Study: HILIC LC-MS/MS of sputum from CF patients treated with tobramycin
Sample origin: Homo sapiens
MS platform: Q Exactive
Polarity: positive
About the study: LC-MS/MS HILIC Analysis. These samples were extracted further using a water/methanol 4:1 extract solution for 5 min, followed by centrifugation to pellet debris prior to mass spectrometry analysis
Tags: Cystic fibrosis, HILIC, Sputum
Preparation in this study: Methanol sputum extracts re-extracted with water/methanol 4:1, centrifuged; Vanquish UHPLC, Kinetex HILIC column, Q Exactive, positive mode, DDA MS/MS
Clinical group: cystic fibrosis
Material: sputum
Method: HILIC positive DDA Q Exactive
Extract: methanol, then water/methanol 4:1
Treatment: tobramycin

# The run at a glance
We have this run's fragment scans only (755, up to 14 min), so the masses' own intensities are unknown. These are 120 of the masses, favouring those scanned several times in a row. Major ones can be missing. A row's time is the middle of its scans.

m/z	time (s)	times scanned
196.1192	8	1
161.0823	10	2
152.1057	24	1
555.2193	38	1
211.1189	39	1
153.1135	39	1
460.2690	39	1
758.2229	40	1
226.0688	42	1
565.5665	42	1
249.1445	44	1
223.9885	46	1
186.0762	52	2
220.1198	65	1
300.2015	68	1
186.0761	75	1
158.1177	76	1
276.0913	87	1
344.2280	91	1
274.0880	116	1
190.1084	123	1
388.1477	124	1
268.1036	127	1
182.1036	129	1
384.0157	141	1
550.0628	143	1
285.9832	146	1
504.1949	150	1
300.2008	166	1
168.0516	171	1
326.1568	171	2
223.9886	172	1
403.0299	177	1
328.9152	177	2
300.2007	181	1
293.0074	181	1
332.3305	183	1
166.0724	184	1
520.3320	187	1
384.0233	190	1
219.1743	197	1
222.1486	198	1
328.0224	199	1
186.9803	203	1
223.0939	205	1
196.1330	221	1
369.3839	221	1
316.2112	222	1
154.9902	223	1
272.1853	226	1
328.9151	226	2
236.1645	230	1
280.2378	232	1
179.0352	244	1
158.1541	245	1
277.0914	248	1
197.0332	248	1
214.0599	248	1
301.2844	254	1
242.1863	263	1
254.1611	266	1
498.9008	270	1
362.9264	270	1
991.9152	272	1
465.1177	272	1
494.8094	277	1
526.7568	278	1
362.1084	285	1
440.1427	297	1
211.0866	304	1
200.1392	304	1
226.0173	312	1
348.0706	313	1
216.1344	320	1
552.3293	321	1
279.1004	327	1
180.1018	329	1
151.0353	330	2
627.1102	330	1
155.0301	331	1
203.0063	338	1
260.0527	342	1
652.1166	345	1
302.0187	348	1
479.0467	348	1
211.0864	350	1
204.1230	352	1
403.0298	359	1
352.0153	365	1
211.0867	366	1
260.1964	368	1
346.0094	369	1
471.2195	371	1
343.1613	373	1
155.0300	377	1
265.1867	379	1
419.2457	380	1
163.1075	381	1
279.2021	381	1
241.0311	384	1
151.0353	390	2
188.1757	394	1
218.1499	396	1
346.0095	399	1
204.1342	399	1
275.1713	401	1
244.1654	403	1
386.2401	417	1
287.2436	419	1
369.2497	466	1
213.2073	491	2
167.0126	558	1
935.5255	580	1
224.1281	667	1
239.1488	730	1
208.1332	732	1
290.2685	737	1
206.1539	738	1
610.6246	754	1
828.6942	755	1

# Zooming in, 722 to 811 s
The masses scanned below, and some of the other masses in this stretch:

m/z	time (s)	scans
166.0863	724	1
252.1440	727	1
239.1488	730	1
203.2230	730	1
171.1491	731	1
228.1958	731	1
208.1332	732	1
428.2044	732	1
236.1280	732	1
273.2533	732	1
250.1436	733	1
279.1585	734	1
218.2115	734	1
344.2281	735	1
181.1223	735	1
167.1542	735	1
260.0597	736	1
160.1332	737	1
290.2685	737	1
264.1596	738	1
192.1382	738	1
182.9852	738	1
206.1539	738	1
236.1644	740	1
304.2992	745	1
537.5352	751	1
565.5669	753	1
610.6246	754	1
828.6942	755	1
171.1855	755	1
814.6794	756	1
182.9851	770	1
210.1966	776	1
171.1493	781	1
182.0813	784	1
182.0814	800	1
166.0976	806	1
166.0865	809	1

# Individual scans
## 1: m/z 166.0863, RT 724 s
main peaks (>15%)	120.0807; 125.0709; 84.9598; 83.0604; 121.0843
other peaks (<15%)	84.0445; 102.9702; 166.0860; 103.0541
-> Tentatively Phenylalanine, NC(Cc1ccccc1)C(=O)O or a related isomer (C9H11NO2, [M+H]+).

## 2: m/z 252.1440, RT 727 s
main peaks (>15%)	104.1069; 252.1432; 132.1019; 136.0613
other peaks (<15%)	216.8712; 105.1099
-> C10H22NO6+; most likely C10H22NO6 as [M]+. No structure assigned.
Possible structures for C10H22NO6 [M]+ (probability): C[N+](C)(C)CCOC(=O)C(O)C(O)C(O)CO (in silico) 20%; something else 80%
Peak assignments: 252.1432: C10H22NO6+ (precursor); 136.0613: C4H10NO4+; 132.1019: C6H14NO2+; 104.1069: C5H14NO+

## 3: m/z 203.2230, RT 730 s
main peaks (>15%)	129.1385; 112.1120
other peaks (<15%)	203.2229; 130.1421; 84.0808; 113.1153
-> Likely Spermine, NCCCNCCCCNCCCN (C10H26N4, [M+H]+).

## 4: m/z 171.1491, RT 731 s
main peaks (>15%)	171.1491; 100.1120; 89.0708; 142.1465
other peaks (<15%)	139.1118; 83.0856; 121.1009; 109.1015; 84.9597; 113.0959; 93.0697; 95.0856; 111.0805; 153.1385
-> [M+H]+ of C9H18N2O; best candidate, uncertain: 2-amino-N-cyclohexylpropanamide, CC(N)C(=O)NC1CCCCC1.
Possible structures for C9H18N2O [M+H]+ (probability): 2-amino-N-cyclohexylpropanamide, CC(N)C(=O)NC1CCCCC1 54%; 1-Cyclohexyl-3-ethylurea, CCNC(=O)NC1CCCCC1 4%; something else 42%
Peak assignments: 171.1491: C9H19N2O+ (precursor); 153.1385: C9H17N2+; 113.0959: C7H13O+; 111.0805: C7H11O+; 109.1015: C8H13+; 100.1120: C6H14N+; 95.0856: C7H11+; 93.0697: C7H9+; 89.0708: C3H9N2O+; 83.0856: C6H11+

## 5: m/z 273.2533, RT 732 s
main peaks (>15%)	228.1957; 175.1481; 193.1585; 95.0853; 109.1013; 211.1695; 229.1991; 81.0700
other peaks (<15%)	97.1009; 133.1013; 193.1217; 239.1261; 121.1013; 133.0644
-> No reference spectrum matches. Ranked ion formulas (unconfirmed): C15H33N2O2+ 0.13. Neutral losses: C2H7N to 228.1957. Fragments with one fitting formula: 97.1009 C7H13+, 95.0853 C7H11+.

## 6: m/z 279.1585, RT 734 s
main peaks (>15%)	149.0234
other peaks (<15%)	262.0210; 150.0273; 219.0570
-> C16H23O4+; most likely C16H22O4 as [M+H]+. No structure assigned.
Peak assignments: 149.0234: C8H5O3+

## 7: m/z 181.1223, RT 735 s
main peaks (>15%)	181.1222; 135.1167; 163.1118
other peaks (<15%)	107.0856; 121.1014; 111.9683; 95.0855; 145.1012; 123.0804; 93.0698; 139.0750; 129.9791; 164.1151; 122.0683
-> Likely Dihydroactinidiolide, CC1(C)CCCC2(C)OC(=O)C=C12 (C11H16O2, [M+H]+). Class: Benzofurans.
Possible structures for C11H16O2 [M+H]+ (probability): Dihydroactinidiolide, CC1(C)CCCC2(C)OC(=O)C=C12 82%; something else 18%
Peak assignments: 181.1222: C11H17O2+ (precursor); 163.1118: C11H15O+; 145.1012: C11H13+; 139.0750: C8H11O2+; 135.1167: C10H15+; 123.0804: C8H11O+; 121.1014: C9H13+; 107.0856: C8H11+; 95.0855: C7H11+; 93.0698: C7H9+

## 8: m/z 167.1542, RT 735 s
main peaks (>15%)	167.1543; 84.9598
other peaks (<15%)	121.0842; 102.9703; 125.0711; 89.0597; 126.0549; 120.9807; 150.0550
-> Best ion formula, uncertain: C10H19N2+.

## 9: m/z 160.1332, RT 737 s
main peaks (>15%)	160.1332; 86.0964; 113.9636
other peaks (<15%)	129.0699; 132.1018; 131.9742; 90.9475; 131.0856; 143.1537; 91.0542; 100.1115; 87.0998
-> The ion is C8H18NO2+. Possibly formed in the source.

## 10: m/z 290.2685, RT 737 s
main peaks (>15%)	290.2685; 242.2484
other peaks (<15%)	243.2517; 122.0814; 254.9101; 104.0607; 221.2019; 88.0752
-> C16H36NO3+; most likely C16H35NO3 as [M+H]+. No structure assigned. Class: Organonitrogen compounds.
Possible structures for C16H35NO3 [M+H]+ (probability): N,N-bis(2-hydroxyethyl)dodecan-1-amine oxide, CCCCCCCCCCCC[N+]([O-])(CCO)CCO 46%; something else 54%
Peak assignments: 290.2685: C16H36NO3+ (precursor); 242.2484: C15H32NO+; 122.0814: C4H12NO3+; 88.0752: C4H10NO+

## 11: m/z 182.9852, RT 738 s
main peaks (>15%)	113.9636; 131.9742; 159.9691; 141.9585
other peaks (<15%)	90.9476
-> Reads as inorganic or metal-containing ion.

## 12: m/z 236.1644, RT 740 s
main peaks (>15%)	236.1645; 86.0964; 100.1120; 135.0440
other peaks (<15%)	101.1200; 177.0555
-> [M]+ of C14H22NO2; best candidate, uncertain: (4-carboxyphenyl)methyl-triethylazanium, CC[N+](CC)(CC)Cc1ccc(C(=O)O)cc1.
Possible structures for C14H22NO2 [M]+ (probability): (4-carboxyphenyl)methyl-triethylazanium, CC[N+](CC)(CC)Cc1ccc(C(=O)O)cc1 51%; something else 49%
Peak assignments: 236.1645: C14H22NO2+ (precursor); 135.0440: C8H7O2+; 100.1120: C6H14N+; 86.0964: C5H12N+

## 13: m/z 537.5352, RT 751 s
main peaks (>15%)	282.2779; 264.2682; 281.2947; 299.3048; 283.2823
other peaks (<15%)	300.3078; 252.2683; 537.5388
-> Best ion formula, uncertain: C34H69N2O2+.

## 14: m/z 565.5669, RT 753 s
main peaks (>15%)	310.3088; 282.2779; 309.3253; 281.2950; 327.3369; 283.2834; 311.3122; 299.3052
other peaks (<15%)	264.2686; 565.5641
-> The ion is C36H73N2O2+.

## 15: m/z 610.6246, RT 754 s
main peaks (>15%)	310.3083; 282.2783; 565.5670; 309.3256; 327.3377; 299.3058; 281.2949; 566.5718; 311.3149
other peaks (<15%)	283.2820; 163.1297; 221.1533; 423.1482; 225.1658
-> Best ion formula, uncertain: C38H80N3O2+. This ion alone may not settle the call.
Peak assignments: 565.5670: C36H73N2O2+; 327.3377: C20H43N2O+; 309.3256: C20H41N2+; 299.3058: C18H39N2O+; 282.2783: C18H36NO+; 281.2949: C18H37N2+; 221.1533: C14H21O2+

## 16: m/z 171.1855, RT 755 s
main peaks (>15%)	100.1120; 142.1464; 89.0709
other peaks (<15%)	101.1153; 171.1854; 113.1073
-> C10H23N2+; most likely C10H22N2 as [M+H]+. No structure assigned.
Peak assignments: 171.1854: C10H23N2+ (precursor); 113.1073: C6H13N2+; 100.1120: C6H14N+

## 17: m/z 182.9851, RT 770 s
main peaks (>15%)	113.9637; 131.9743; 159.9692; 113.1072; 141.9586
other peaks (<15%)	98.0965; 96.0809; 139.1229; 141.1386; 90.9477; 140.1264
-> Reads as inorganic or metal-containing ion.

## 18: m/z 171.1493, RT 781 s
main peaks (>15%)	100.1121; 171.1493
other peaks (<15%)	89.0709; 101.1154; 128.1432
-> C9H19N2O+; most likely C9H18N2O as [M+H]+. No structure assigned. A better scan would help confirm this.
Peak assignments: 171.1493: C9H19N2O+ (precursor); 128.1432: C8H18N+; 100.1121: C6H14N+; 89.0709: C3H9N2O+

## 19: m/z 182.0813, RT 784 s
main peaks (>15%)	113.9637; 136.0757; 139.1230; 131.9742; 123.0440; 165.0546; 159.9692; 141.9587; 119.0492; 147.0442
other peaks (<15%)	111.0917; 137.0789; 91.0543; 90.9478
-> The ion is C9H12NO3+. Some main peaks are unassigned, so the spectrum may be mixed.

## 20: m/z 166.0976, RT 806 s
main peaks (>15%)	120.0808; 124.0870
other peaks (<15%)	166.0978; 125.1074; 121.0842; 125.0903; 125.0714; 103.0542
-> C8H12N3O+; most likely C8H11N3O as [M+H]+. No structure assigned.

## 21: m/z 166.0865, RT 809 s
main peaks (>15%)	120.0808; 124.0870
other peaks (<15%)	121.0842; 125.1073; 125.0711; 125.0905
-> Tentatively Phenylalanine, NC(Cc1ccccc1)C(=O)O or a related isomer (C9H11NO2, [M+H]+). Class: Carboxylic acids and derivatives.
Possible structures for C9H11NO2 [M+H]+ (probability): Phenylalanine, NC(Cc1ccccc1)C(=O)O 46%; something else 54%
Peak assignments: 120.0808: C8H10N+

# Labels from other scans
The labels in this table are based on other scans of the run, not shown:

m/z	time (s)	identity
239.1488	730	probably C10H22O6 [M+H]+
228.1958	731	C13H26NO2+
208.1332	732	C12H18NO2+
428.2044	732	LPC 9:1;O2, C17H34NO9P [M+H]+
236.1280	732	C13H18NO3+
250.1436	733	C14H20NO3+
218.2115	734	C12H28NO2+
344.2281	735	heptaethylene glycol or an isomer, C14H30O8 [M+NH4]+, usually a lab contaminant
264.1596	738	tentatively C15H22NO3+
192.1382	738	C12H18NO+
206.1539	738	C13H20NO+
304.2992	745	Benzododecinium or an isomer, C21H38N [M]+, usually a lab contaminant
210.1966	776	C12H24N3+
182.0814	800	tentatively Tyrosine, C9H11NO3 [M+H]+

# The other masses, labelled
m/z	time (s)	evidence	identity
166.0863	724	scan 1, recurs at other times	tentatively Phenylalanine or an isomer, C9H11NO2 [M+H]+ (perhaps background, or a peak's tail)
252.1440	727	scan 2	probably C10H22NO6 [M]+
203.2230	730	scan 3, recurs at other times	likely Spermine, C10H26N4 [M+H]+ (perhaps background, or a peak's tail)
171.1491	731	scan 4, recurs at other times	tentatively 2-amino-N-cyclohexylpropanamide, C9H18N2O [M+H]+ (perhaps background, or a peak's tail)
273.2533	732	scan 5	no label
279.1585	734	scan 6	probably C16H22O4 [M+H]+
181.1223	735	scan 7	likely Dihydroactinidiolide, C11H16O2 [M+H]+
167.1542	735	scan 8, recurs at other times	tentatively C10H19N2+ (perhaps background, or a peak's tail)
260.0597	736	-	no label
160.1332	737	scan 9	probably C8H18NO2+
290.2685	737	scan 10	probably C16H35NO3 [M+H]+
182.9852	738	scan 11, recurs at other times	probably an inorganic or metal-containing ion (perhaps background, or a peak's tail)
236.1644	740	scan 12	tentatively (4-carboxyphenyl)methyl-triethylazanium, C14H22NO2 [M]+, usually a lab contaminant
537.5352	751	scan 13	tentatively C34H69N2O2+
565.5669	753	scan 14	probably C36H73N2O2+
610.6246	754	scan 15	tentatively C38H80N3O2+
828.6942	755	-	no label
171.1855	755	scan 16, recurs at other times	probably C10H22N2 [M+H]+ (perhaps background, or a peak's tail)
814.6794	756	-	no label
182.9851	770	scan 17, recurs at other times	probably an inorganic or metal-containing ion (perhaps background, or a peak's tail)
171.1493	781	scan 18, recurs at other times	probably C9H18N2O [M+H]+ (perhaps background, or a peak's tail)
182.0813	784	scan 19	probably C9H12NO3+ (the spectrum may be mixed)
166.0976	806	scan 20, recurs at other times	probably C8H11N3O [M+H]+ (perhaps background, or a peak's tail)
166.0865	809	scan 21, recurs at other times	tentatively Phenylalanine or an isomer, C9H11NO2 [M+H]+ (perhaps background, or a peak's tail)